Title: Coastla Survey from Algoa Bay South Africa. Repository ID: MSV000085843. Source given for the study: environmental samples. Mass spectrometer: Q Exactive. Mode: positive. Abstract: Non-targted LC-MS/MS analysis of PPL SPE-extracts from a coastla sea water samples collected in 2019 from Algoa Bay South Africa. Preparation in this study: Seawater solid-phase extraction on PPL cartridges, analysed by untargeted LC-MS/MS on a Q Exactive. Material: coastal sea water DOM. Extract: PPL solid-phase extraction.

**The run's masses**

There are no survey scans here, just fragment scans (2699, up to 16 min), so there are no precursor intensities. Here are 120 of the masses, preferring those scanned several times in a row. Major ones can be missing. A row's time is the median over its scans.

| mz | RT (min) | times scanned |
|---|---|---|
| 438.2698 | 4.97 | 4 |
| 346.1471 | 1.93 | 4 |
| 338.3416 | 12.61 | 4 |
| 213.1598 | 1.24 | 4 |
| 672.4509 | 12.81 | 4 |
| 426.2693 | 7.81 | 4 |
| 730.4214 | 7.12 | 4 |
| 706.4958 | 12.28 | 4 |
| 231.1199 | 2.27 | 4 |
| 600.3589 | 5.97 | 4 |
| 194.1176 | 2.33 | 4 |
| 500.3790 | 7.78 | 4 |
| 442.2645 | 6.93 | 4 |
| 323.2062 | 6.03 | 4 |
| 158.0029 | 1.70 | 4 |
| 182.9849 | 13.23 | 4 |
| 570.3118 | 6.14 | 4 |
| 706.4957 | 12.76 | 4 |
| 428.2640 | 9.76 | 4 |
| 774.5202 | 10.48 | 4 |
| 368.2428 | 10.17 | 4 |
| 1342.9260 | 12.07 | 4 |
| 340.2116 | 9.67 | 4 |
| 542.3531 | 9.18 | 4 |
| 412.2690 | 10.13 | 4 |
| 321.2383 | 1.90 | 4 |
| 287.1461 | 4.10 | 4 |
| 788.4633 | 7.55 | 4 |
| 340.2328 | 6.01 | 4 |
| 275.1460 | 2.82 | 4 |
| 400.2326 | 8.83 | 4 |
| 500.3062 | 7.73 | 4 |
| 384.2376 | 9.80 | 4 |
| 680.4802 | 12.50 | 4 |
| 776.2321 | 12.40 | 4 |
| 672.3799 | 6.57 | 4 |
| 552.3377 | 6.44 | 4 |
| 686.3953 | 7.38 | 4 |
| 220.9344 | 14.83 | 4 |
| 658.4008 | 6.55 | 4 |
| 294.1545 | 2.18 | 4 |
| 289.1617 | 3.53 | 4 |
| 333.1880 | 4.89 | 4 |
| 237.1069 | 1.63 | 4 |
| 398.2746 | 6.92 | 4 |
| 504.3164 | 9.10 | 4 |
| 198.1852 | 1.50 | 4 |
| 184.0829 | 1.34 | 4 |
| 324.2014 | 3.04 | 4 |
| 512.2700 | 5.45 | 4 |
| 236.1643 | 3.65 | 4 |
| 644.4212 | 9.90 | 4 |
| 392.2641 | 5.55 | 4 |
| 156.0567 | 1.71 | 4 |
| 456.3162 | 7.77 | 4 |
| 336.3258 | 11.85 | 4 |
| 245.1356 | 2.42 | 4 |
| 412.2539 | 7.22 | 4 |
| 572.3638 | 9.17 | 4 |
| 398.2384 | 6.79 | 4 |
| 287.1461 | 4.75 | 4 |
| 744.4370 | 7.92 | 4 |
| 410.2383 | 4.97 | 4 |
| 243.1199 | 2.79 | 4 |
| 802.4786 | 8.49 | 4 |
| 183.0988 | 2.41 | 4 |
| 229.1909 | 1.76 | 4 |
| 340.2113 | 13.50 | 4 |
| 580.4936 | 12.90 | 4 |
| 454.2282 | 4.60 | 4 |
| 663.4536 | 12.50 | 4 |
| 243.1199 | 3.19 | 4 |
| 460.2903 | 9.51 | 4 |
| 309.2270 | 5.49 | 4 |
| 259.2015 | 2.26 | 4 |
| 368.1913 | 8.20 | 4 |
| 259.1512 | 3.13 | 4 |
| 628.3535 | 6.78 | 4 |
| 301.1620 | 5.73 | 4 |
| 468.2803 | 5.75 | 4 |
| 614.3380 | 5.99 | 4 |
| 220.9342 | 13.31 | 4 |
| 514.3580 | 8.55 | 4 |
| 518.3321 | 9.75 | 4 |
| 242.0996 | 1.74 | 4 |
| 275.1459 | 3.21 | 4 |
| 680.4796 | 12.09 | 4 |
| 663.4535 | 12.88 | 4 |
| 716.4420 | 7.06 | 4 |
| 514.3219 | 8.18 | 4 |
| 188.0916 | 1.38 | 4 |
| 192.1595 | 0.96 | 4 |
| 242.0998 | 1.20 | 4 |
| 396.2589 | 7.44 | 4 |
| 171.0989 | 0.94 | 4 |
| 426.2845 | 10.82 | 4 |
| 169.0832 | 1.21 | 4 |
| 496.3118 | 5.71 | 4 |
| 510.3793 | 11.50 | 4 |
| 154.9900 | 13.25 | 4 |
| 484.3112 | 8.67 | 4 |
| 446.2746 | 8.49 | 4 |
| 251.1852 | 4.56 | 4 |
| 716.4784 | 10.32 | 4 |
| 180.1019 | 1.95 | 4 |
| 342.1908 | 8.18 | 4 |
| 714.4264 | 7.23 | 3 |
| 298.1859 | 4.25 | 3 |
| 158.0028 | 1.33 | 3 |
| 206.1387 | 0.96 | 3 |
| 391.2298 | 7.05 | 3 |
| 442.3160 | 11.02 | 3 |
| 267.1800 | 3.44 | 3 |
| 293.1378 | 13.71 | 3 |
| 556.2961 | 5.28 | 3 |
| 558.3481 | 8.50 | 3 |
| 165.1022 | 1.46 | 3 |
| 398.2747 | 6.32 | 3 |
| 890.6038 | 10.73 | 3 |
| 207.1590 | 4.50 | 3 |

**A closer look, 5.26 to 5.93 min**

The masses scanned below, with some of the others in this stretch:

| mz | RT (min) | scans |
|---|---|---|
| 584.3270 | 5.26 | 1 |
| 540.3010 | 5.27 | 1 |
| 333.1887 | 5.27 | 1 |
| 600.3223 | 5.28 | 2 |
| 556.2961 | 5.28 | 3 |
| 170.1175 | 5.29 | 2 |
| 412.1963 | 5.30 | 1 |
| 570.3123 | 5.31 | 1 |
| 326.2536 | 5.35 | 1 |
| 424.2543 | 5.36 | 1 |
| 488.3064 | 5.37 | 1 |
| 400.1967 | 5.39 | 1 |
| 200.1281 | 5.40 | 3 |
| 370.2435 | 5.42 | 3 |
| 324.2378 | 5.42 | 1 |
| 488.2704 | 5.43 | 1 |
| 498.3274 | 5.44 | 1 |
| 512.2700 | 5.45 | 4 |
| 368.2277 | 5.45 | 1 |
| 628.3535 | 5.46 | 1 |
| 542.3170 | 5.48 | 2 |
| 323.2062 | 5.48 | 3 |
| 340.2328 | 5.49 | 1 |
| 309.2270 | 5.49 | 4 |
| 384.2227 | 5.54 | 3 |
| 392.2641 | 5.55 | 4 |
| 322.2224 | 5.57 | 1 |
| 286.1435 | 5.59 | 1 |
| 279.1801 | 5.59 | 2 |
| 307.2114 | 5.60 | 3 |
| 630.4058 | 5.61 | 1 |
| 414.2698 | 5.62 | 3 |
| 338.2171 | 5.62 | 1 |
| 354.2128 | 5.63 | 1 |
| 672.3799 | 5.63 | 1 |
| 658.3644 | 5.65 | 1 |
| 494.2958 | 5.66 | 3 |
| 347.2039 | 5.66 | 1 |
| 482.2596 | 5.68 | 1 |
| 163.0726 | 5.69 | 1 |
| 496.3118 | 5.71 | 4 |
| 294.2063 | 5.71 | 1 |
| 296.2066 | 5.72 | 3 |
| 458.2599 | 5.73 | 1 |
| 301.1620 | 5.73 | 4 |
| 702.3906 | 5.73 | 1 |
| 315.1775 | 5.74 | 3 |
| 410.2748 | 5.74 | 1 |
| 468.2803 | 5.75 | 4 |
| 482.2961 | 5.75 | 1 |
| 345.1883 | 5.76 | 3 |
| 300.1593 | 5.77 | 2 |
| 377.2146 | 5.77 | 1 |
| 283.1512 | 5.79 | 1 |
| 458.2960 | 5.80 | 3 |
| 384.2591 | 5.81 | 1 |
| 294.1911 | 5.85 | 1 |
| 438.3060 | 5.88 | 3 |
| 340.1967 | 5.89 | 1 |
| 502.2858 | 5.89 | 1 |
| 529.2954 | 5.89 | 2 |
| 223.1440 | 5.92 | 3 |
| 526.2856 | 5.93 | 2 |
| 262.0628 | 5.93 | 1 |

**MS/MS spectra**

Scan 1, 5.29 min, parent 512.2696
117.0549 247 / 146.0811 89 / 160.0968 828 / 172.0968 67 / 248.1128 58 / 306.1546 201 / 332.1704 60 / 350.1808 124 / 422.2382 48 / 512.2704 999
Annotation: Precursor ion composition C22H42NO12+; no structure assigned.
Peaks:
- 117.0549: C5H9O3+
- 146.0811: C6H12NO3+
- 160.0968: C7H14NO3+
- 172.0968: C8H14NO3+
- 248.1128: C10H18NO6+
- 306.1546: C13H24NO7+
- 332.1704: C15H26NO7+
- 350.1808: C15H28NO8+
- 422.2382: C19H36NO9+ (loss of C3H6O3)
- 512.2704: C22H42NO12+ precursor

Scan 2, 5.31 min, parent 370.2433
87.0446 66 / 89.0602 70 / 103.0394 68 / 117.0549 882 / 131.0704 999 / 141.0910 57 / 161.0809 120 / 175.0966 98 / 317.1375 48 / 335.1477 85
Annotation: C16H36NO8+; most likely C16H32O8 as [M+NH4]+. No structure assigned. Class: Carboxylic acids and derivatives.
Peaks:
- 87.0446: C4H7O2+
- 89.0602: C4H9O2+
- 103.0394: C4H7O3+
- 117.0549: C5H9O3+
- 131.0704: C6H11O3+
- 141.0910: C8H13O2+
- 161.0809: C7H13O4+
- 175.0966: C8H15O4+

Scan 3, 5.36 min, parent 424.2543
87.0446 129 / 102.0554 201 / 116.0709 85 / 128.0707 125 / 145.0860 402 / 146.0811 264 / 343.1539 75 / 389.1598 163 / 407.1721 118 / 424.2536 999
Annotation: Candidate ion formulas, none certain: C19H38NO9+, score 0.53. If C19H38NO9+: fragments: 145.0860 C7H13O3+, 87.0446 C4H7O2+.

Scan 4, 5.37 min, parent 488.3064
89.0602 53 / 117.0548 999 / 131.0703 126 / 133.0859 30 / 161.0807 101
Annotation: C21H46NO11+; most likely C21H42O11 as [M+NH4]+. No structure assigned.
Candidates for C21H42O11 [M+NH4]+, with the chance of each:
- 0.40 CCOCCOCCOCCOCCOCCOCCOCCOCCOCC(=O)OC
- 0.25 CCOC(=O)CCOCCOCCOCCOCCOCCOCCOCCOCCO
- 0.35 not listed
Peaks:
- 89.0602: C4H9O2+
- 117.0548: C5H9O3+
- 131.0703: C6H11O3+
- 161.0807: C7H13O4+

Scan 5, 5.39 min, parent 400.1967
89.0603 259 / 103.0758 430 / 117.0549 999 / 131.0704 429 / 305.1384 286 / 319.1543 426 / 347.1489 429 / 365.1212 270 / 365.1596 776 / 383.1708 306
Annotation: C19H30NO8+; most likely C19H26O8 as [M+NH4]+. No structure assigned.
Peaks:
- 89.0603: C4H9O2+
- 103.0758: C5H11O2+
- 117.0549: C5H9O3+
- 131.0704: C6H11O3+
- 305.1384: C17H21O5+
- 319.1543: C18H23O5+
- 347.1489: C19H23O6+ (loss of 2 H2O + NH3)
- 365.1596: C19H25O7+ (loss of H2O + NH3)
- 383.1708: C19H27O8+ (loss of NH3)

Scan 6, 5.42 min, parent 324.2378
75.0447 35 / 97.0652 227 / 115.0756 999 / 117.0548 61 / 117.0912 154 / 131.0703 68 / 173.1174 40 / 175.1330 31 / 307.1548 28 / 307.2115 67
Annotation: C15H34NO6+; most likely C15H30O6 as [M+NH4]+. No structure assigned.
Peaks:
- 97.0652: C6H9O+
- 115.0756: C6H11O2+
- 117.0548: C5H9O3+
- 117.0912: C6H13O2+
- 131.0703: C6H11O3+
- 173.1174: C9H17O3+
- 307.2115: C15H31O6+ (loss of NH3)

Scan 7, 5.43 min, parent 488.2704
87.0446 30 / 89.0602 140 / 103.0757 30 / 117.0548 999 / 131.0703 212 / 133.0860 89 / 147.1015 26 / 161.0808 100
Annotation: C20H42NO12+; most likely C20H38O12 as [M+NH4]+. No structure assigned. Class: Carboxylic acids and derivatives.
Peaks:
- 89.0602: C4H9O2+
- 117.0548: C5H9O3+
- 131.0703: C6H11O3+
- 133.0860: C6H13O3+
- 161.0808: C7H13O4+

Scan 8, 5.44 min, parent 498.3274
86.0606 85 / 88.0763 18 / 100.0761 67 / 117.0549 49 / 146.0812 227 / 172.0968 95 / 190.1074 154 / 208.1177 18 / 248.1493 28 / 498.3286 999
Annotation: Tentative composition C23H48NO10+.
Peaks:
- 86.0606: C4H8NO+
- 88.0763: C4H10NO+
- 100.0761: C5H10NO+
- 117.0549: C5H9O3+
- 146.0812: C6H12NO3+
- 172.0968: C8H14NO3+
- 190.1074: C8H16NO4+
- 208.1177: C8H18NO5+
- 248.1493: C11H22NO5+
- 498.3286: C23H48NO10+ precursor

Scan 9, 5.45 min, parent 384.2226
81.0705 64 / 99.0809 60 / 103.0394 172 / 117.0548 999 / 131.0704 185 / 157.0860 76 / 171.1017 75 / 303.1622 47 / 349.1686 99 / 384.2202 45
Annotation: C16H34NO9+; most likely C16H30O9 as [M+NH4]+. No structure assigned.
Peaks:
- 81.0705: C6H9+
- 99.0809: C6H11O+
- 103.0394: C4H7O3+
- 117.0548: C5H9O3+
- 131.0704: C6H11O3+
- 157.0860: C8H13O3+
- 171.1017: C9H15O3+
- 384.2202: C16H34NO9+ precursor

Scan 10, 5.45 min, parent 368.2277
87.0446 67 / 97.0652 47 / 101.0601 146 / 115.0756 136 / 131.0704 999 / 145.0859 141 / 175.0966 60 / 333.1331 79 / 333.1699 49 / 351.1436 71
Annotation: C16H34NO8+; most likely C16H30O8 as [M+NH4]+. No structure assigned.
Peaks:
- 87.0446: C4H7O2+
- 97.0652: C6H9O+
- 101.0601: C5H9O2+
- 115.0756: C6H11O2+
- 131.0704: C6H11O3+
- 145.0859: C7H13O3+
- 175.0966: C8H15O4+

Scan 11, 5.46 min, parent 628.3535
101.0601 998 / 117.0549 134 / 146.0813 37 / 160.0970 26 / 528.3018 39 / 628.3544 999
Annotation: Level 4: C28H53NO14 | [M+H]+.
Peaks:
- 101.0601: C5H9O2+
- 117.0549: C5H9O3+
- 628.3544: C28H54NO14+ precursor

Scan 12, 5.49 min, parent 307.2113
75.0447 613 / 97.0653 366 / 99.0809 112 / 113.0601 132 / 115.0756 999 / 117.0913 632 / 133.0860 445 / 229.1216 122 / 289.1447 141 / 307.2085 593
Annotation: Low-mass fragments fit 133.0860 C6H13O3+, 117.0913 C6H13O2+, 115.0756 C6H11O2+, 99.0809 C6H11O+, 97.0653 C6H9O+.

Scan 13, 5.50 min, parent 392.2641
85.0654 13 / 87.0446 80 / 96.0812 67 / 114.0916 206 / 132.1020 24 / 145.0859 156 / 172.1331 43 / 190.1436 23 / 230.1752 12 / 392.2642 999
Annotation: Level 4: C19H37NO7 | [M+H]+.
Peaks:
- 85.0654: C5H9O+
- 87.0446: C4H7O2+
- 96.0812: C6H10N+
- 114.0916: C6H12NO+
- 132.1020: C6H14NO2+
- 145.0859: C7H13O3+
- 172.1331: C9H18NO2+
- 190.1436: C9H20NO3+
- 230.1752: C12H24NO3+
- 392.2642: C19H38NO7+ precursor

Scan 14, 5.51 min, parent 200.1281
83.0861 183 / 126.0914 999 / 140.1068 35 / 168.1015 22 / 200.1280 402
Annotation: C10H18NO3+; most likely C10H17NO3 as [M+H]+. No structure assigned.
Peaks:
- 83.0861: C6H11+
- 126.0914: C7H12NO+ (loss of C3H6O2)
- 200.1280: C10H18NO3+ precursor

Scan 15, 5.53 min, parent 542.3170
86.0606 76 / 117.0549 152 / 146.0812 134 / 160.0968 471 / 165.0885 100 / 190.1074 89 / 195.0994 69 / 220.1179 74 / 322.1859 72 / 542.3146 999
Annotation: Low-mass fragments fit 160.0968 C7H14NO3+, 146.0812 C6H12NO3+, 117.0549 C5H9O3+, 86.0606 C4H8NO+.

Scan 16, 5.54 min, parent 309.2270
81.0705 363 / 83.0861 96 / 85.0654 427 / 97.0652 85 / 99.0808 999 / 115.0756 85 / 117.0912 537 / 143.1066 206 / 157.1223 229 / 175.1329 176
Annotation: C15H33O6+; most likely C15H32O6 as [M+H]+. No structure assigned. Class: Organooxygen compounds.
Candidates for C15H32O6 [M+H]+, with the chance of each:
- 0.08 1-[2,2-bis(2-hydroxypropoxymethyl)butoxy]propan-2-ol, CCC(COCC(C)O)(COCC(C)O)COCC(C)O
- 0.07 3-[2,2-bis(3-hydroxypropoxymethyl)butoxy]propan-1-ol, CCC(COCCCO)(COCCCO)COCCCO
- 0.85 not listed
Peaks:
- 81.0705: C6H9+
- 83.0861: C6H11+
- 85.0654: C5H9O+
- 97.0652: C6H9O+
- 99.0808: C6H11O+
- 115.0756: C6H11O2+
- 117.0912: C6H13O2+
- 143.1066: C8H15O2+
- 157.1223: C9H17O2+
- 175.1329: C9H19O3+

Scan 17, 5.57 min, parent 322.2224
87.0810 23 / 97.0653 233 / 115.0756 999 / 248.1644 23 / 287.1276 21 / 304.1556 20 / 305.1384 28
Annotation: C15H32NO6+; most likely C15H28O6 as [M+NH4]+. No structure assigned.
Peaks:
- 97.0653: C6H9O+
- 115.0756: C6H11O2+

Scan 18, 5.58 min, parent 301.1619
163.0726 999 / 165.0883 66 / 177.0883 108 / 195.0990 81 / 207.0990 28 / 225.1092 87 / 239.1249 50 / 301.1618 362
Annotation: C11H21N6O4+; most likely C11H20N6O4 as [M+H]+. No structure assigned.
Candidates, with the chance of each:
- 0.18 COCNc1nc(N(CO)COC)nc(N(CO)COC)n1 as [M+H-H2O]+
- 0.07 COCNc1nc(NC(C)=O)nc(N(COC)COC)n1 as [M+H]+
- 0.06 COCN(CO)c1nc(NCO)nc(N(COC)COC)n1 as [M+H-H2O]+
- 0.04 COCNc1nc(N(C)COC)nc(N(C=O)COC)n1 as [M+H]+
- 0.65 not listed
Peaks:
- 165.0883: C6H9N6+
- 195.0990: C7H11N6O+
- 225.1092: C8H13N6O2+ (loss of C3H8O2)
- 239.1249: C9H15N6O2+ (loss of C2H6O2)
- 301.1618: C11H21N6O4+ precursor

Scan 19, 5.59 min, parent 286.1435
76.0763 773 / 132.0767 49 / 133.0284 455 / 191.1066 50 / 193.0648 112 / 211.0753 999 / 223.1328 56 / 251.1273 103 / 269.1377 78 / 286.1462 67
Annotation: C17H20NO3+; most likely C17H19NO3 as [M+H]+. No structure assigned. Class: Benzene and substituted derivatives.
Peaks:
- 76.0763: C3H10NO+
- 133.0284: C8H5O2+
- 191.1066: C12H15O2+ (loss of C5H5NO)
- 193.0648: C14H9O+
- 211.0753: C14H11O2+ (loss of C3H9NO)
- 286.1462: C17H20NO3+ precursor

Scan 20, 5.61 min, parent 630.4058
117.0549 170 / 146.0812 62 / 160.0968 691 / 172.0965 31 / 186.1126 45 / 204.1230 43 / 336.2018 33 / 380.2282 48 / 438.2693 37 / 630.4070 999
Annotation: Low-mass fragments fit 160.0968 C7H14NO3+, 146.0812 C6H12NO3+, 117.0549 C5H9O3+.

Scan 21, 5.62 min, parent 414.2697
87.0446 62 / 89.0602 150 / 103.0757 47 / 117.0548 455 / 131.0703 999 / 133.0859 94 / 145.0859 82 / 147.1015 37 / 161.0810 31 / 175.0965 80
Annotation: C18H40NO9+; most likely C18H36O9 as [M+NH4]+. No structure assigned.
Candidates for C18H36O9 [M+NH4]+, with the chance of each:
- 0.19 COC(=O)COCCOCCOCCOCCOCCOCCOC(C)C
- 0.08 CCOCCOCCOCCOCCOCCOCCOCCC(=O)OC
- 0.73 not listed
Peaks:
- 87.0446: C4H7O2+
- 89.0602: C4H9O2+
- 103.0757: C5H11O2+
- 117.0548: C5H9O3+
- 131.0703: C6H11O3+
- 133.0859: C6H13O3+
- 145.0859: C7H13O3+
- 175.0965: C8H15O4+

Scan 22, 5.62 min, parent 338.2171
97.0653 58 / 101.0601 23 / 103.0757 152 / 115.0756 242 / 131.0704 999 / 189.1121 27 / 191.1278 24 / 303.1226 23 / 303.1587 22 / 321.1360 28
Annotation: C15H32NO7+; most likely C15H28O7 as [M+NH4]+. No structure assigned.
Peaks:
- 97.0653: C6H9O+
- 103.0757: C5H11O2+
- 115.0756: C6H11O2+
- 131.0704: C6H11O3+

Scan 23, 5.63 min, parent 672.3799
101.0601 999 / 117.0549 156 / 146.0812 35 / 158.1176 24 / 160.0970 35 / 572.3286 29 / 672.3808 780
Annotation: Candidate ion formulas, none certain: C30H58NO15+, score 0.90. If C30H58NO15+: peaks explained: 117.0549 C5H9O3+, 101.0601 C5H9O2+.

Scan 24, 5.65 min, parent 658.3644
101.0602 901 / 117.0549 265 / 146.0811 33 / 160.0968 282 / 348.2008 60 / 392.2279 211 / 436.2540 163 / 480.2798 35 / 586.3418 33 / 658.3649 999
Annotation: Low-mass fragments fit 160.0968 C7H14NO3+, 117.0549 C5H9O3+, 101.0602 C5H9O2+.

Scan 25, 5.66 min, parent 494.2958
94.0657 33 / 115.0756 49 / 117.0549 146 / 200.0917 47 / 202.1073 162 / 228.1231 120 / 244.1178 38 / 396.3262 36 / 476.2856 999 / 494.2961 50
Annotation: C23H44NO10+; most likely C23H43NO10 as [M+H]+. No structure assigned.
Peaks:
- 115.0756: C6H11O2+
- 117.0549: C5H9O3+
- 200.0917: C9H14NO4+
- 202.1073: C9H16NO4+
- 228.1231: C11H18NO4+
- 476.2856: C23H42NO9+ (loss of H2O)
- 494.2961: C23H44NO10+ precursor

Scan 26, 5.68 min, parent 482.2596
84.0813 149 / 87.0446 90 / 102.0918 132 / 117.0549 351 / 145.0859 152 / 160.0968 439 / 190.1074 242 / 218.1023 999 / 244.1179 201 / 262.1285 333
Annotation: Candidate ion formulas, none certain: C21H40NO11+, score 0.87. If C21H40NO11+: peaks explained: 262.1285 C11H20NO6+, 244.1179 C11H18NO5+, 218.1023 C9H16NO5+, 190.1074 C8H16NO4+, 160.0968 C7H14NO3+, 145.0859 C7H13O3+, 117.0549 C5H9O3+, 87.0446 C4H7O2+.

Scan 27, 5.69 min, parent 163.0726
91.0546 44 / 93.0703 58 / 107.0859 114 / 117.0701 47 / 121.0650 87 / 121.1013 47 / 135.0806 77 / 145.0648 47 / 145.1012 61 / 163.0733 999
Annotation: Low-mass fragments fit 121.0650 C8H9O+, 107.0859 C8H11+, 93.0703 C7H9+, 91.0546 C7H7+.

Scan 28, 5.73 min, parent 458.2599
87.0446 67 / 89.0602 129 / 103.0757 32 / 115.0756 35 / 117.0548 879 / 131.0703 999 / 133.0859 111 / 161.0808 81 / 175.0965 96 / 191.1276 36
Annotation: C19H40NO11+; most likely C19H36O11 as [M+NH4]+. No structure assigned. Class: Carboxylic acids and derivatives.
Candidates, with the chance of each:
- 0.11 NOCCOCCOCCOCCOCCOCCOCCOCCOCCC(=O)O as [M+H]+
- 0.04 COC(=O)CCOCCOCCOCCOCCOCCOCCOCC(=O)OC as [M+NH4]+
- 0.85 not listed
Peaks:
- 87.0446: C4H7O2+
- 89.0602: C4H9O2+
- 117.0548: C5H9O3+
- 131.0703: C6H11O3+
- 133.0859: C6H13O3+
- 161.0808: C7H13O4+
- 175.0965: C8H15O4+

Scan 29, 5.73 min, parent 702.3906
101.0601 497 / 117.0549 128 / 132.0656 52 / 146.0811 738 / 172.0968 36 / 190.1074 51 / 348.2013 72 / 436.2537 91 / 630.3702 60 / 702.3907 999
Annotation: C31H60NO16+; most likely C31H59NO16 as [M+H]+. No structure assigned.
Peaks:
- 101.0601: C5H9O2+
- 117.0549: C5H9O3+
- 132.0656: C5H10NO3+
- 146.0811: C6H12NO3+
- 172.0968: C8H14NO3+
- 190.1074: C8H16NO4+
- 348.2013: C16H30NO7+
- 436.2537: C20H38NO9+
- 630.3702: C28H56NO14+ (loss of C3H4O2)
- 702.3907: C31H60NO16+ precursor

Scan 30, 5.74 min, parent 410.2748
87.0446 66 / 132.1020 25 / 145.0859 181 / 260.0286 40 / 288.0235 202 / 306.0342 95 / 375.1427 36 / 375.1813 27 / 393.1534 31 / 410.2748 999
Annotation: Low-mass fragments fit 145.0859 C7H13O3+, 132.1020 C6H14NO2+, 87.0446 C4H7O2+.

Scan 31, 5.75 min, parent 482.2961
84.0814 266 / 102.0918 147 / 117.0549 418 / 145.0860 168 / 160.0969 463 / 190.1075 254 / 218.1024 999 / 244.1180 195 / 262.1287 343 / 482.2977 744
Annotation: Tentative composition C22H44NO10+.
Peaks:
- 84.0814: C5H10N+
- 102.0918: C5H12NO+
- 117.0549: C5H9O3+
- 145.0860: C7H13O3+
- 160.0969: C7H14NO3+
- 190.1075: C8H16NO4+
- 218.1024: C9H16NO5+
- 244.1180: C11H18NO5+
- 262.1287: C11H20NO6+
- 482.2977: C22H44NO10+ precursor

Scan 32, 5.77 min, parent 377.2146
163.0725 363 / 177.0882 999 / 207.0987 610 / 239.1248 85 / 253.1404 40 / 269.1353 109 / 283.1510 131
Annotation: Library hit: COCN(CO)c1nc(N(COC)COC)nc(N(COC)COC)n1; C14H28N6O6; [M+H]+.
Peaks:
- 239.1248: C8H19N2O6+
- 253.1404: C9H21N2O6+
- 283.1510: C11H19N6O3+

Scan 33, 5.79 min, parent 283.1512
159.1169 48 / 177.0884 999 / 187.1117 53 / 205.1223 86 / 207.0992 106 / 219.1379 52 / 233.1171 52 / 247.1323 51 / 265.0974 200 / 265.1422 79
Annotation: Tentative composition C11H19N6O3+. This ion alone may not settle the call.
Peaks:
- 177.0884: C7H9N6+
- 207.0992: C8H11N6O+ (loss of C3H8O2)
- 265.1422: C11H17N6O2+ (loss of H2O)

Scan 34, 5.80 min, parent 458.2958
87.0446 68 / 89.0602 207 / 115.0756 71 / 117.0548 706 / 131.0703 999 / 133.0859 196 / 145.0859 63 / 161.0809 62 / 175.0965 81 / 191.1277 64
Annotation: C20H44NO10+; most likely C20H40O10 as [M+NH4]+. No structure assigned.
Peaks:
- 87.0446: C4H7O2+
- 89.0602: C4H9O2+
- 115.0756: C6H11O2+
- 117.0548: C5H9O3+
- 131.0703: C6H11O3+
- 133.0859: C6H13O3+
- 145.0859: C7H13O3+
- 161.0809: C7H13O4+
- 175.0965: C8H15O4+
- 191.1277: C9H19O4+

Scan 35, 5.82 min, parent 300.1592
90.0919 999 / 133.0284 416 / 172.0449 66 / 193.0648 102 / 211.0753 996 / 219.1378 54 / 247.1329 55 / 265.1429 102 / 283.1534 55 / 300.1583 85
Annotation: C18H22NO3+; most likely C18H21NO3 as [M+H]+. No structure assigned. Class: Benzene and substituted derivatives.
Candidates for C18H21NO3 [M+H]+, with the chance of each:
- 0.07 2-[2-(dimethylamino)ethoxy]-2,2-diphenylacetic acid, CN(C)CCOC(C(=O)O)(c1ccccc1)c1ccccc1 (in silico)
- 0.06 2-[2-(dimethylamino)ethoxy-phenylmethyl]benzoic acid, CN(C)CCOC(c1ccccc1)c1ccccc1C(=O)O
- 0.87 not listed
Peaks:
- 90.0919: C4H12NO+
- 133.0284: C8H5O2+
- 211.0753: C14H11O2+ (loss of C4H11NO)
- 219.1378: C14H19O2+ (loss of C4H3NO)
- 247.1329: C15H19O3+ (loss of C3H3N)
- 300.1583: C18H22NO3+ precursor

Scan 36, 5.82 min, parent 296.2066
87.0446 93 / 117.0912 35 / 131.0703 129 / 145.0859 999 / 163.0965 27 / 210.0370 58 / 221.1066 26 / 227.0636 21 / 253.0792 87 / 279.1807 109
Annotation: C13H30NO6+; most likely C13H26O6 as [M+NH4]+. No structure assigned.
Peaks:
- 87.0446: C4H7O2+
- 131.0703: C6H11O3+
- 145.0859: C7H13O3+
- 279.1807: C13H27O6+ (loss of NH3)

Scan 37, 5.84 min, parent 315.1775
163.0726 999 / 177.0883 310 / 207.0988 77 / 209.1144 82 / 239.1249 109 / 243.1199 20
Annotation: Tentative composition C12H23N6O4+. This ion alone may not settle the call.
Peaks:
- 177.0883: C6H13N2O4+
- 209.1144: C8H13N6O+
- 239.1249: C9H15N6O2+ (loss of C3H8O2)

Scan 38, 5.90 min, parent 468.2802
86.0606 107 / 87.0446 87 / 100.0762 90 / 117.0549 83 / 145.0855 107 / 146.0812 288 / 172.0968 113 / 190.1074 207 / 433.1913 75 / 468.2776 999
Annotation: Candidate ion formulas, none certain: C21H42NO10+, score 0.70. If C21H42NO10+: fragments: 190.1074 C8H16NO4+, 172.0968 C8H14NO3+, 145.0855 C7H13O3+, 117.0549 C5H9O3+, 87.0446 C4H7O2+.

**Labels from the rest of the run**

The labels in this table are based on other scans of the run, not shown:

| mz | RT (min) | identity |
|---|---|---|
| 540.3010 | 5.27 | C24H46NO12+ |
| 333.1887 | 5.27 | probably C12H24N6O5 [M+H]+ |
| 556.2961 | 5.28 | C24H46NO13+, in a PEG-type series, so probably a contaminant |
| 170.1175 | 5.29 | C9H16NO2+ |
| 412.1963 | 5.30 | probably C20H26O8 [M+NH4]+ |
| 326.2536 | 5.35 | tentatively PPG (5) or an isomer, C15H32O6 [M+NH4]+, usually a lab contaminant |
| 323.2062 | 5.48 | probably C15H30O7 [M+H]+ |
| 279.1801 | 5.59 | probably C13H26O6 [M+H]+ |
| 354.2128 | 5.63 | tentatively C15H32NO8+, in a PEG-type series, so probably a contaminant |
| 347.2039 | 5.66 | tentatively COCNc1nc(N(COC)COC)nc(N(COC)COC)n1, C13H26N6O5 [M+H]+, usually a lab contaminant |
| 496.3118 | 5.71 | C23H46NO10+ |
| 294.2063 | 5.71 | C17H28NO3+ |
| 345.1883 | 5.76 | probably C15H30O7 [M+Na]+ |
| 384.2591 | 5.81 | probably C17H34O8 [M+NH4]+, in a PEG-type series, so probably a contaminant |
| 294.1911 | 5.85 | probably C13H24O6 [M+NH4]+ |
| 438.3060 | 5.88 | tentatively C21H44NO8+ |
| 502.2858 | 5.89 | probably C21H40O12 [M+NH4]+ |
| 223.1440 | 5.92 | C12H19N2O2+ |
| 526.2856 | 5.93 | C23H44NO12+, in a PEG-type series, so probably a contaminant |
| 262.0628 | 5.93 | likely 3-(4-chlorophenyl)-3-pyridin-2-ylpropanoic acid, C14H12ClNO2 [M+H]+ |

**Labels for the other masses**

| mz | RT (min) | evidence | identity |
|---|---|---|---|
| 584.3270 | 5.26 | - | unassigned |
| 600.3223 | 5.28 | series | likely an ethoxylated polymer, in a series 44.026 Da apart in neutral mass |
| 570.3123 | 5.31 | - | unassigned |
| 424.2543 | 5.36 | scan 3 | unassigned |
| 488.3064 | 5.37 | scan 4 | probably C21H42O11 [M+NH4]+, in a PEG-type series, so probably a contaminant |
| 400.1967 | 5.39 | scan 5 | probably C19H26O8 [M+NH4]+ |
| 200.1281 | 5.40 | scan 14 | probably C10H17NO3 [M+H]+ |
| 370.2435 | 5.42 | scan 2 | probably C16H32O8 [M+NH4]+, in a PEG-type series, so probably a contaminant |
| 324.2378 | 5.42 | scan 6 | probably C15H30O6 [M+NH4]+ |
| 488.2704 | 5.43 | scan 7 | probably C20H38O12 [M+NH4]+ |
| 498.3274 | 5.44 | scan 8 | tentatively C23H48NO10+ |
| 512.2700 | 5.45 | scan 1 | C22H42NO12+, in a PEG-type series, so probably a contaminant |
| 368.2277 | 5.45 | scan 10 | probably C16H30O8 [M+NH4]+ |
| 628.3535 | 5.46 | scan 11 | probably C28H53NO14 [M+H]+ |
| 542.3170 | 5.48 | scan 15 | unassigned |
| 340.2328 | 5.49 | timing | probably [M+NH4]+ of the molecule that gives 323.2062 (C15H30O7) |
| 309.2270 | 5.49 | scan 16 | probably C15H32O6 [M+H]+ |
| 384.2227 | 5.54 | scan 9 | probably C16H30O9 [M+NH4]+, in a PEG-type series, so probably a contaminant |
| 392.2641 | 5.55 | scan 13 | probably C19H37NO7 [M+H]+ |
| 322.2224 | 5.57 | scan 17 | probably C15H28O6 [M+NH4]+ |
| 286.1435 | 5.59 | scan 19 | probably C17H19NO3 [M+H]+ |
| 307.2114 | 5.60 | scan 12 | unassigned |
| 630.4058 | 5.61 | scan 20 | unassigned |
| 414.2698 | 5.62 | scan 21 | probably C18H36O9 [M+NH4]+, in a PEG-type series, so probably a contaminant |
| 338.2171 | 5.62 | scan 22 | probably C15H28O7 [M+NH4]+ |
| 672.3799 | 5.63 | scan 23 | unassigned |
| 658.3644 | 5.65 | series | likely an ethoxylated polymer, in a series 44.026 Da apart in neutral mass |
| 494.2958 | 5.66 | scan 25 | probably C23H43NO10 [M+H]+ |
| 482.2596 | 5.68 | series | likely an ethoxylated polymer, in a series 44.026 Da apart in neutral mass |
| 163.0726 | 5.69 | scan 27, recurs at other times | unassigned (perhaps background, or a peak's tail) |
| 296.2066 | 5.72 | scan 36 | probably C13H26O6 [M+NH4]+, in a PEG-type series, so probably a contaminant |
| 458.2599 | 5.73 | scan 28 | probably C19H36O11 [M+NH4]+ |
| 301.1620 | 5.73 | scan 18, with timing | probably C11H20N6O4 [M+H]+, though it may just be [M+Na]+ of the molecule that gives 296.2066 (C13H26O6) |
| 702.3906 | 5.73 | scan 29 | probably C31H59NO16 [M+H]+, in a PEG-type series, so probably a contaminant |
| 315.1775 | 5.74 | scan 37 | tentatively C12H23N6O4+ |
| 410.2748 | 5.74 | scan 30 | unassigned |
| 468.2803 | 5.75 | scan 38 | unassigned |
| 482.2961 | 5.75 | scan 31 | tentatively C22H44NO10+ |
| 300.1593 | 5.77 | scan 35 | probably C18H21NO3 [M+H]+ |
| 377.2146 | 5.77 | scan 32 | putatively COCN(CO)c1nc(N(COC)COC)nc(N(COC)COC)n1, C14H28N6O6 [M+H]+, usually a lab contaminant |
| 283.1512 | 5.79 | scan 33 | tentatively C11H19N6O3+ |
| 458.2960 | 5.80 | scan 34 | probably C20H40O10 [M+NH4]+, in a PEG-type series, so probably a contaminant |
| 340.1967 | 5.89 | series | likely an ethoxylated polymer, in a series 44.026 Da apart in neutral mass |
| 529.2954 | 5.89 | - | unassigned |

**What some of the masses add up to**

- At 5.48 min, 2 masses probably come from one molecule, C15H30O7: 323.2062 [M+H]+ and 340.2328 [M+NH4]+.